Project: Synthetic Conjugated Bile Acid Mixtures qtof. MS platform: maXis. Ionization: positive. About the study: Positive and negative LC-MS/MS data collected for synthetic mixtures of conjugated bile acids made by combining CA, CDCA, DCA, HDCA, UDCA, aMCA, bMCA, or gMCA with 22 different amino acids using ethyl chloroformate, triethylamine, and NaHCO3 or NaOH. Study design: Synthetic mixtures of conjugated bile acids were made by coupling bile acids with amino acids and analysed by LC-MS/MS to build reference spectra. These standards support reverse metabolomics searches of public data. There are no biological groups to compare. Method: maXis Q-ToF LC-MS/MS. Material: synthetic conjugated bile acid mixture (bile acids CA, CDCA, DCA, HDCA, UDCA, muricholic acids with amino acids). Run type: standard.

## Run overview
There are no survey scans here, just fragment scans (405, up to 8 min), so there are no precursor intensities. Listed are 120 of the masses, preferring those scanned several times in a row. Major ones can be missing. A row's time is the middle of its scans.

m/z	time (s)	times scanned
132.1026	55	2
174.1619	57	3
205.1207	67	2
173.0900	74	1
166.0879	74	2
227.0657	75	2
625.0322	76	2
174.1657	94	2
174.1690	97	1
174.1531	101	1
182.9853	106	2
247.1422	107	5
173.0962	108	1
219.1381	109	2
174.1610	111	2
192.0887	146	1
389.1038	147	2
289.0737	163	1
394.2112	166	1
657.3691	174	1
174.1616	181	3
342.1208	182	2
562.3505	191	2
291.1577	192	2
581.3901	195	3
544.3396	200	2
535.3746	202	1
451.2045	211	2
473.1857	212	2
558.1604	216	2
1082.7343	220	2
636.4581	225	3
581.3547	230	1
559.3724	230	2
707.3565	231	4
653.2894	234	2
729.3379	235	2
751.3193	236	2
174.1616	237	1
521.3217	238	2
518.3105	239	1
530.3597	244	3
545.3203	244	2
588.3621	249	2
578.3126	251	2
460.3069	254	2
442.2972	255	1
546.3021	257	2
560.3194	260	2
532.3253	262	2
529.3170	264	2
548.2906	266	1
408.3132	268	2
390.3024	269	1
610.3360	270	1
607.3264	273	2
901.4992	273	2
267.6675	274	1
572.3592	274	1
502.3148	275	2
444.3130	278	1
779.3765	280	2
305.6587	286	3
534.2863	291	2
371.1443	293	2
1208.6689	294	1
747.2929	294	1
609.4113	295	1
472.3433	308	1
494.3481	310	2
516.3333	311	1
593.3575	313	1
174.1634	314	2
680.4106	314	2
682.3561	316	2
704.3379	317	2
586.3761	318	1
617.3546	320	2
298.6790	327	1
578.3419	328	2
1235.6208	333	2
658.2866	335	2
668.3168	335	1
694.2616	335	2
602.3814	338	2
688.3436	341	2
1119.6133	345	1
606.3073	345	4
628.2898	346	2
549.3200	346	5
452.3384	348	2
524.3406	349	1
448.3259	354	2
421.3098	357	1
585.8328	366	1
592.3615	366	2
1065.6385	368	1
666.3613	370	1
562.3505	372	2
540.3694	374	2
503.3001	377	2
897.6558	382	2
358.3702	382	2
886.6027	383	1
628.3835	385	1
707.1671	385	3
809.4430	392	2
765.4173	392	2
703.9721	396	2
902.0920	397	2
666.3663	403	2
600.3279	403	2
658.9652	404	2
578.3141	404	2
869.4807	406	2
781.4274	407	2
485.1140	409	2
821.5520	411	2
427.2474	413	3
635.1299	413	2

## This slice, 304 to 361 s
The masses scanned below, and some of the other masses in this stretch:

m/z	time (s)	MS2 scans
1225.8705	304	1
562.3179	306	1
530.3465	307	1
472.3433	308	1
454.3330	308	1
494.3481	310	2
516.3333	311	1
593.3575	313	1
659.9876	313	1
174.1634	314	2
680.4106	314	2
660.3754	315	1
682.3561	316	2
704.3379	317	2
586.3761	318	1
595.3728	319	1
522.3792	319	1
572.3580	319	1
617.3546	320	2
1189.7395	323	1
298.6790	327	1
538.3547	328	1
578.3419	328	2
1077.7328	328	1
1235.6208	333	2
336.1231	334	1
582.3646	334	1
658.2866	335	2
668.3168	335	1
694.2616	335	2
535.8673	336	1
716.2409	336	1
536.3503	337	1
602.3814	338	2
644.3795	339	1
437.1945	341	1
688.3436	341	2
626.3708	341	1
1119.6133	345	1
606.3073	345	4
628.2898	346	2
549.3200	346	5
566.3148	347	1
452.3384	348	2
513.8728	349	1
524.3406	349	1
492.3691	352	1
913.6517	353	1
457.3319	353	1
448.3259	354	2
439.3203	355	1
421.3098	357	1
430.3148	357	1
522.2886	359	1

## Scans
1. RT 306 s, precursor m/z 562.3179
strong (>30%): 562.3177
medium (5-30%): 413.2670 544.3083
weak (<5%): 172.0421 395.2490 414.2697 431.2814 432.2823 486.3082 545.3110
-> Level 3: C29H49NO6S | [M+Na]+ | Met-CA or isomer | CSCCC(NC(=O)CCC(C)C1CCC2C3C(O)CC4CC(O)CCC4(C)C3CC(O)C12C)C(=O)O

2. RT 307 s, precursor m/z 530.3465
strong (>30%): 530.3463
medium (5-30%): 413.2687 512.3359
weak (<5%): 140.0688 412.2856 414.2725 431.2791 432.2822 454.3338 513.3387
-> Formula C29H49NO6, ion [M+Na]+. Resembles Val-CA (CC(C)C(NC(=O)CCC(C)C1CCC2C3C(O)CC4CC(O)CCC4(C)C3CC(O)C12C)C(=O)O) but not peak for peak; possibly an isomer.

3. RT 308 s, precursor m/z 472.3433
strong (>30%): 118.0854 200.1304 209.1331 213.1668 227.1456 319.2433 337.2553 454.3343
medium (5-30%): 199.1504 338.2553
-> Composition C29H46NO4+; not identified further. (p = 1.00) Likely class: Steroids and steroid derivatives.

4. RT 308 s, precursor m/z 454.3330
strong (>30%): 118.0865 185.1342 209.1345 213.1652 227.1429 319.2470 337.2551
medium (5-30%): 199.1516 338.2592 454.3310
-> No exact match. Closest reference: Val-CA, CC(C)C(NC(=O)CCC(C)C1CCC2C3C(O)CC4CC(O)CCC4(C)C3CC(O)C12C)C(=O)O ([M+H-2H2O]+ 472.3421), shifted by -18.0106 (-H2O). 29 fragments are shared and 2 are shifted. That gives C29H44NO3+. Treat the relationship as a lead only.

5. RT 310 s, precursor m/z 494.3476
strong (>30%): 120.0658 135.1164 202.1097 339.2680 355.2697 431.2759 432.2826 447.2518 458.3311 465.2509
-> Neutral losses: 2 H2O to 458.3311. [M+H]+ of C28H47NO6; a weak lead is Thr-UDCA, CC(O)C(NC(=O)CCC(C)C1CCC2C3C(O)CC4CC(O)CCC4(C)C3CCC12C)C(=O)O or something close to it.

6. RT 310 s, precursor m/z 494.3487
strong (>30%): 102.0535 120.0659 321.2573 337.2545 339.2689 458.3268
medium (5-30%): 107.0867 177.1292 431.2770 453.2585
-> Likely Thr-DCA, CC(O)C(NC(=O)CCC(C)C1CCC2C3CCC4CC(O)CCC4(C)C3CC(O)C12C)C(=O)O or a close isomer (C28H47NO6, [M+H]+).

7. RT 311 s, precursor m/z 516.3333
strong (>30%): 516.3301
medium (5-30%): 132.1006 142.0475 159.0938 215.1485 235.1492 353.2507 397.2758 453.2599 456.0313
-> Appears at about the same time as scan 6, and together they fit one molecule, C28H47NO6, as [M+H]+ there and [M+Na]+ here. The ion is then C28H47NNaO6+.

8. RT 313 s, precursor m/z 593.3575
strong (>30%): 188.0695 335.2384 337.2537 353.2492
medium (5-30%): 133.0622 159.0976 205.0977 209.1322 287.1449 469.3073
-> Ion formula probably C35H49N2O6+. (p = 0.89). Likely class: Steroids and steroid derivatives.
Ranked candidates for C35H48N2O6 [M+H]+: CC(CCC(=O)NC(Cc1c[nH]c2ccccc12)C(=O)O)C1CCC2C3C(O)CC4CC(=O)CCC4(C)C3CC(O)C12C (in silico) (9%); CC(CCC(=O)NC(Cc1c[nH]c2ccccc12)C(=O)O)C1CCC2C3C(=O)CC4CC(O)CCC4(C)C3CC(O)C12C (in silico) (6%); other (85%)

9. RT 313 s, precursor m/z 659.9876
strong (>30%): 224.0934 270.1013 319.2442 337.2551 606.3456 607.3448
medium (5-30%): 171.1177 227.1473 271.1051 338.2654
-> No confident formula. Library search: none.

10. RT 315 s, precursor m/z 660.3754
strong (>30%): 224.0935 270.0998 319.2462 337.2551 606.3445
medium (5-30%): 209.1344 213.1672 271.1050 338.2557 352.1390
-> Neutral losses: 3 H2O to 606.3445. [M+H]+ of C36H53NO10; a weak lead is CC(=O)OCOc1ccc(CC(NC(=O)CCC(C)C2CCC3C4C(O)CC5CC(O)CCC5(C)C4CC(O)C23C)C(=O)O)cc1O or something close to it. (p = 0.51). Likely class: Steroids and steroid derivatives.
Ranked candidates for C36H53NO10 [M+H]+: CC(=O)OCOc1ccc(CC(NC(=O)CCC(C)C2CCC3C4C(O)CC5CC(O)CCC5(C)C4CC(O)C23C)C(=O)O)cc1O (26%); other (74%)

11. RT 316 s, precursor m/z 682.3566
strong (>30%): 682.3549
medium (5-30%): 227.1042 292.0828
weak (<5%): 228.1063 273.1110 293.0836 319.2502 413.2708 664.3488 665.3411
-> Appears at about the same time as scan 10, and together they fit one molecule, C36H53NO10, as [M+H]+ there and [M+Na]+ here. Neutral losses: H2O to 664.3488. [M+Na]+ of C36H53NO10; a weak lead is CC(=O)OCOc1ccc(CC(NC(=O)CCC(C)C2CCC3C4C(O)CC5CC(O)CCC5(C)C4CC(O)C23C)C(=O)O)cc1O or something close to it. (p = 0.51) Likely class: Steroids and steroid derivatives. Another ion of the same compound would help confirm this.

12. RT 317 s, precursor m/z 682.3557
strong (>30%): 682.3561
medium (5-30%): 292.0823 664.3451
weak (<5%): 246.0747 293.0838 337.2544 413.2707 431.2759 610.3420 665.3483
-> Comes out with scan 10, and the two masses fit one molecule, C36H53NO10, as [M+H]+ there and [M+Na]+ here. [M+Na]+ of C36H53NO10; a weak lead is CC(=O)OCOc1ccc(CC(NC(=O)CCC(C)C2CCC3C4C(O)CC5CC(O)CCC5(C)C4CC(O)C23C)C(=O)O)cc1O or something close to it. Another ion of the same compound would help confirm this. (p = 0.51)

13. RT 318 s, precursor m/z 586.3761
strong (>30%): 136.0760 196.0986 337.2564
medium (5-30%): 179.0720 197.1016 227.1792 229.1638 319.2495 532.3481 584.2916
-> Neutral losses: 3 H2O to 532.3481. Ion C34H52NO7+, likely [M+H]+ of C34H51NO7; structure open. (p = 0.78). Likely class: Steroids and steroid derivatives.
Ranked candidates for C34H51NO7 [M+H]+: COC(=O)C(Cc1ccc(O)cc1)NC(=O)CCC(C)C1CCC2C3C(O)CC4CC(O)CCC4(C)C3CC(O)C12C (in silico) (10%); CC(CCC(=O)O)C1CCC2C3C(O)CC4CC(OCCNC(=O)Cc5ccc(O)cc5)CCC4(C)C3CC(O)C12C (9%); COc1ccc(CC(NC(=O)CCC(C)C2CCC3C4C(O)CC5CC(O)CCC5(C)C4CC(O)C23C)C(=O)O)cc1 (in silico) (8%); other (73%)

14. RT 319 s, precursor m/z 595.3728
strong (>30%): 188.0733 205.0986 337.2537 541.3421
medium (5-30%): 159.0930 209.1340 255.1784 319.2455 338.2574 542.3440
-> [M+H]+, C35H50N2O6, c12ccccc1[nH]cc2CC(NC(=O)CCC(C)C1CCC2C3C(O)CC4CC(O)CCC4(C)C3CC(O)C12C)C(=O)O, Trp-CA [level 2]

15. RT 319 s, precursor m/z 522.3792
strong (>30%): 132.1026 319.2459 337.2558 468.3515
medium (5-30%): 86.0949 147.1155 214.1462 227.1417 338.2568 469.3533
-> [M+H]+ of C30H51NO6: Leucocholic acid, CC(C)CC(NC(=O)CCC(C)C1CCC2C3C(O)CC4CC(O)CCC4(C)C3CC(O)C12C)C(=O)O, or an isomer much like it. (p = 0.93). Likely class: Steroids and steroid derivatives.
Ranked candidates for C30H51NO6 [M+H]+: Leucocholic acid, CC(C)CC(NC(=O)CCC(C)C1CCC2C3C(O)CC4CC(O)CCC4(C)C3CC(O)C12C)C(=O)O (15%); Ile-CA, CCC(C)C(NC(=O)CCC(C)C1CCC2C3C(O)CC4CC(O)CCC4(C)C3CC(O)C12C)C(=O)O (5%); other (80%)

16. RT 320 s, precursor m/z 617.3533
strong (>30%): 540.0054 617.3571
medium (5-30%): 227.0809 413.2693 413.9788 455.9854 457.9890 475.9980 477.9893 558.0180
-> Appears at about the same time as scan 14, and together they fit one molecule, C35H50N2O6, as [M+H]+ there and [M+Na]+ here. That would make the ion C35H50N2NaO6+.

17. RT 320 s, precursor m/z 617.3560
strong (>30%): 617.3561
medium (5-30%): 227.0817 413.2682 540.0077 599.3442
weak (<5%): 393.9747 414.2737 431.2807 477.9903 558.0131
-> Comes out with scan 14, and the two masses fit one molecule, C35H50N2O6, as [M+H]+ there and [M+Na]+ here. Likely Trp-CA, CC(CCC(=O)NC(Cc1c[nH]c2ccccc12)C(=O)O)C1CCC2C3C(O)CC4CC(O)CCC4(C)C3CC(O)C12C or a close isomer (C35H50N2O6, [M+Na]+).

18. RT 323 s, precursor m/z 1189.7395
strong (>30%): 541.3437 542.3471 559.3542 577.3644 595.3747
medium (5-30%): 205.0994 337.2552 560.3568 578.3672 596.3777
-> Appears at about the same time as scan 14, and together they fit one molecule, C35H50N2O6, as [M+H]+ there and [2M+H]+ here. That would make the ion C70H101N4O12+.

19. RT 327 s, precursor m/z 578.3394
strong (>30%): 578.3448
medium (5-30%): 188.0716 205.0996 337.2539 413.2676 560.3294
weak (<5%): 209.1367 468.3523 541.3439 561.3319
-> Neutral losses: H2O to 560.3294. No confident formula. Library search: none.

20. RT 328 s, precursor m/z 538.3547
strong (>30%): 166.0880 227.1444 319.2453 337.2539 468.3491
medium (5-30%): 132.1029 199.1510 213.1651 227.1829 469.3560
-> Ion formula probably C33H48NO5+. (p = 0.75) Likely class: Steroids and steroid derivatives.

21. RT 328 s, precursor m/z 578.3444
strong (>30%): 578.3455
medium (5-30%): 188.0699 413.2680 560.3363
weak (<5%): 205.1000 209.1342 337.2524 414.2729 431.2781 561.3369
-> Level 2: Phe-CA | C33H49NO6 | [M+Na]+ | CC(CCC(=O)NC(Cc1ccccc1)C(=O)O)C1CCC2C3C(O)CC4CC(O)CCC4(C)C3CC(O)C12C

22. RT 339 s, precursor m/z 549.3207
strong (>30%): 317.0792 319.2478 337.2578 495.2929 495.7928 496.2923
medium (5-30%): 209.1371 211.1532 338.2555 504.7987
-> Neutral losses: 3 H2O to 495.2929. Ion formula probably C26H49N2O8S+. (p = 0.56). Likely class: Steroids and steroid derivatives.
Ranked candidates for C26H45NO8S [M+NH4]+: CC(CCC(=O)NCCOS(=O)(=O)O)C1CCC2C3C(O)CC4CC(O)CCC4(C)C3CC(O)C12C (9%); CC(CCC(=O)OC(CN)S(=O)(=O)O)C1CCC2C3C(O)CC4CC(O)CCC4(C)C3CC(O)C12C (4%); other (87%)

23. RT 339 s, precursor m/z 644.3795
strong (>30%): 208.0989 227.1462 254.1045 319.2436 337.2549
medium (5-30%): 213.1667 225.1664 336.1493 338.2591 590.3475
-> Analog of Ldopa-ca (CC(CCC(=O)NC(Cc1ccc(O)c(O)c1)C(=O)O)C1CCC2C3C(O)CC4CC(O)CCC4(C)C3CC(O)C12C); mass difference +56.0262, +C3H4O. (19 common, 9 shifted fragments) Likely C36H53NO9, observed as [M+H]+. Treat the relationship as a lead only.

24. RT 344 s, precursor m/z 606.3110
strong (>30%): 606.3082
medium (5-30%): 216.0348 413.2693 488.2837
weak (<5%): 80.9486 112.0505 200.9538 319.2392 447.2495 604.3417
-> By mass alone: 112.0505 C4H6N3O+. No confident formula. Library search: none.

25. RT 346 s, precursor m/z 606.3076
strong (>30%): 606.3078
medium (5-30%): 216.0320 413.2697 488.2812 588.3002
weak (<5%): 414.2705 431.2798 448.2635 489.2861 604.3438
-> Neutral losses: H2O to 588.3002. Ion formula probably C30H49NNaO8S+. (p = 0.67)

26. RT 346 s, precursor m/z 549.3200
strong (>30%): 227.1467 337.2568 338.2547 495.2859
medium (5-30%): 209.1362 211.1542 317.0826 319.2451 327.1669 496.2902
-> No confident formula. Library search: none.

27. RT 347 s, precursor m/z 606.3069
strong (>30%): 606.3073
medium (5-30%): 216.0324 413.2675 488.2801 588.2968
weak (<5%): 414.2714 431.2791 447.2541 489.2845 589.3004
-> Neutral losses: H2O to 588.2968. Ion formula probably C30H49NNaO8S+. (p = 0.67)

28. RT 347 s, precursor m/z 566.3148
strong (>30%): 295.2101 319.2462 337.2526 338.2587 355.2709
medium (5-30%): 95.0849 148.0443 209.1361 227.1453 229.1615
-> Ion formula probably C30H48NO7S+. This scan alone may not settle the call. (p = 0.65).
Ranked candidates for C30H47NO7S [M+H]+: CC(CCC(=O)NC1(S(=O)(=O)O)C=CC=CC1)C1CCC2C3C(O)CC4CC(O)CCC4(C)C3CC(O)C12C (13%); other (87%)

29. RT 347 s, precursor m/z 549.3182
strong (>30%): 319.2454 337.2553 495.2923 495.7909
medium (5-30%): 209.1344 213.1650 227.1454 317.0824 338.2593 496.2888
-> Neutral losses: 3 H2O to 495.2923. No confident formula. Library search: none. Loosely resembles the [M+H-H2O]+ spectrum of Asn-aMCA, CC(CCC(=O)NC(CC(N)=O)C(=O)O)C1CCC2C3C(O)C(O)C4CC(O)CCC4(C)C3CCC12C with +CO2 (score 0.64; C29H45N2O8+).

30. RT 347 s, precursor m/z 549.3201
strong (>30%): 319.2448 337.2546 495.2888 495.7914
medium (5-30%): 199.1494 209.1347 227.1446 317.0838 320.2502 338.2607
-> Neutral losses: 3 H2O to 495.2888. No confident formula. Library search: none.

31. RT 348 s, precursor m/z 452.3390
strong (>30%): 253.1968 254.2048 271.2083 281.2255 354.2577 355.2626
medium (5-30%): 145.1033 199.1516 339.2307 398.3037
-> Ion formula probably C26H46NO5+. This scan alone may not settle the call.

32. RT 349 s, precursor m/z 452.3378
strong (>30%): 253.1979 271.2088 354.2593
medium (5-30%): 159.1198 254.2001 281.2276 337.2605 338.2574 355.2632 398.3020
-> Ion formula probably C26H46NO5+. Some main peaks are unassigned, so the spectrum may be mixed.

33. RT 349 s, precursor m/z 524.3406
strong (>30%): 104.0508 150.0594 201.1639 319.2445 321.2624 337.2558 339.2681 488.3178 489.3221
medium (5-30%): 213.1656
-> Neutral losses: C8H13NO5 to 321.2624. Likely Met-CDCA, CSCCC(NC(=O)CCC(C)C1CCC2C3C(O)CC4CC(O)CCC4(C)C3CCC12C)C(=O)O or a close isomer (C29H49NO5S, [M+H]+). (p = 0.84). Likely class: Steroids and steroid derivatives.
Ranked candidates for C29H49NO5S [M+H]+: Met-CDCA, CSCCC(NC(=O)CCC(C)C1CCC2C3C(O)CC4CC(O)CCC4(C)C3CCC12C)C(=O)O (20%); Met-DCA, CSCCC(NC(=O)CCC(C)C1CCC2C3CCC4CC(O)CCC4(C)C3CC(O)C12C)C(=O)O (10%); other (70%)

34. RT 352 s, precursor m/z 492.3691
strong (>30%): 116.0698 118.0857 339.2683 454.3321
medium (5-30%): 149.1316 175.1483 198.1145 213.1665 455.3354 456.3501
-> Neutral losses: 2 H2O to 456.3501. Composition C29H50NO5+; not identified further.

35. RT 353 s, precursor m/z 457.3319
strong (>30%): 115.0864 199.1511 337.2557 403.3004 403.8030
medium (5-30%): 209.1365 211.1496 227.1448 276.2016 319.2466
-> Neutral losses: 3 H2O to 403.3004. Ion formula probably C29H45O4+. (p = 0.79)

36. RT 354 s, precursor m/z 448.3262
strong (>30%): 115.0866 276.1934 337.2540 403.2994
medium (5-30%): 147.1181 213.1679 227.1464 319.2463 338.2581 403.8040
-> By mass alone: 147.1181 C11H15+, 115.0866 C5H11N2O+. No confident formula. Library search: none.

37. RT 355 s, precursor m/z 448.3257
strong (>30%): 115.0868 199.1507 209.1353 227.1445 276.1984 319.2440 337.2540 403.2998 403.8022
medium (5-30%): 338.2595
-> By mass alone: 115.0868 C5H11N2O+. No confident formula. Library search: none.

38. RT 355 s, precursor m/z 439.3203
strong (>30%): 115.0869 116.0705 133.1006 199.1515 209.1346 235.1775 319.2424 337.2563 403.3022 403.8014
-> Neutral losses: 2 H2O to 403.3022. Ion formula probably C29H43O3+.

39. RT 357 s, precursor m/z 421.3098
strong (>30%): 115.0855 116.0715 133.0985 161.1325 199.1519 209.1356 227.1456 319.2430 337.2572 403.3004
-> Neutral losses: H2O to 403.3004. Ion formula probably C29H41O2+. Another ion of the same compound would help confirm this. (p = 0.69)

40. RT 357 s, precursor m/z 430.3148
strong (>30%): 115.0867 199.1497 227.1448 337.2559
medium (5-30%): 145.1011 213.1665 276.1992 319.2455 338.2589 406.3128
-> By mass alone: 115.0867 C5H11N2O+. No confident formula. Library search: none.

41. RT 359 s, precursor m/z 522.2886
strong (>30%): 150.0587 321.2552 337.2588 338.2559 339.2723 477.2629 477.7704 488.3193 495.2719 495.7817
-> No confident formula. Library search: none.

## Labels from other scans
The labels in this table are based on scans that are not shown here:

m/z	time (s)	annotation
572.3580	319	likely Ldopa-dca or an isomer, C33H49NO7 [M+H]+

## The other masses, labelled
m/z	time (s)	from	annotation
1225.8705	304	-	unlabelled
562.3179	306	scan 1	tentatively Met-CA or an isomer, C29H49NO6S [M+Na]+
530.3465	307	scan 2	tentatively Val-CA or an isomer, C29H49NO6 [M+Na]+
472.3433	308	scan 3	C29H46NO4+
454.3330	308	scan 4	C29H44NO3+
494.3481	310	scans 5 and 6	likely Thr-DCA or an isomer, C28H47NO6 [M+H]+
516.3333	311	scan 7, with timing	probably [M+Na]+ of the molecule that gives 494.3481 (likely Thr-DCA or an isomer)
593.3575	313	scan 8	tentatively C35H49N2O6+
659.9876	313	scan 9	unlabelled
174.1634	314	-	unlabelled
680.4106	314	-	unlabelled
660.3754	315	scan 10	tentatively CC(=O)OCOc1ccc(CC(NC(=O)CCC(C)C2CCC3C4C(O)CC5CC(O)CCC5(C)C4CC(O)C23C)C(=O)O)cc1O or an isomer, C36H53NO10 [M+H]+
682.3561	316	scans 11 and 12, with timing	probably [M+Na]+ of the molecule that gives 660.3754 (C36H53NO10)
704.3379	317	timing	probably [M+2Na-H]+ of the molecule that gives 660.3754 (C36H53NO10)
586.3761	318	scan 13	probably C34H51NO7 [M+H]+
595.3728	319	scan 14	putatively Trp-CA, C35H50N2O6 [M+H]+
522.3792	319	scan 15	Leucocholic acid or an isomer, C30H51NO6 [M+H]+
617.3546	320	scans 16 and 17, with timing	probably [M+Na]+ of the molecule that gives 595.3728 (putatively Trp-CA)
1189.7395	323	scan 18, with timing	probably [2M+H]+ of the molecule that gives 595.3728 (putatively Trp-CA)
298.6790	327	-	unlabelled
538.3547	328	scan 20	tentatively C33H48NO5+
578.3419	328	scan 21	putatively Phe-CA, C33H49NO6 [M+Na]+
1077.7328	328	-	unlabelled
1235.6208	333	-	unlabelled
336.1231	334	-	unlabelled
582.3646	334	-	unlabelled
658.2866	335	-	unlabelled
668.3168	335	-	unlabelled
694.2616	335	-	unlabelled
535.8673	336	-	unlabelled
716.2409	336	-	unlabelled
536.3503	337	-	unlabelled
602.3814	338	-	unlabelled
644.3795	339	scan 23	probably C36H53NO9 [M+H]+
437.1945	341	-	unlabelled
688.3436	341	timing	probably [M+2Na-H]+ of the molecule that gives 644.3795 (C36H53NO9)
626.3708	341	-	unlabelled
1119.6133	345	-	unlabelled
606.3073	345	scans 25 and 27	tentatively C30H49NNaO8S+
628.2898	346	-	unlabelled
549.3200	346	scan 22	tentatively C26H49N2O8S+
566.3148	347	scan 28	tentatively C30H48NO7S+
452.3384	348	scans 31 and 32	tentatively C26H46NO5+
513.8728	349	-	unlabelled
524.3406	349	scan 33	likely Met-CDCA or an isomer, C29H49NO5S [M+H]+
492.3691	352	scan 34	probably C29H50NO5+
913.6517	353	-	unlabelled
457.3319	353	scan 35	tentatively C29H45O4+
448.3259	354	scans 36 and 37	unlabelled
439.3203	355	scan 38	tentatively C29H43O3+
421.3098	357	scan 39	tentatively C29H41O2+
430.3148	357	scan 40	unlabelled
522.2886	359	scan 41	unlabelled

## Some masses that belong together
- At 310 s, 2 masses probably come from one molecule, likely Thr-DCA or an isomer (C28H47NO6): 494.3481 [M+H]+ and 516.3333 [M+Na]+.
- At 315 s, 3 masses probably come from one molecule, tentatively CC(=O)OCOc1ccc(CC(NC(=O)CCC(C)C2CCC3C4C(O)CC5CC(O)CCC5(C)C4CC(O)C23C)C(=O)O)cc1O or an isomer (C36H53NO10): 660.3754 [M+H]+, 682.3561 [M+Na]+ and 704.3379 [M+2Na-H]+.
- At 319 s, 3 masses probably come from one molecule, putatively Trp-CA (C35H50N2O6): 595.3728 [M+H]+, 617.3546 [M+Na]+ and 1189.7395 [2M+H]+.
- At 339 s, 2 masses probably come from one molecule, C36H53NO9: 644.3795 [M+H]+ and 688.3436 [M+2Na-H]+.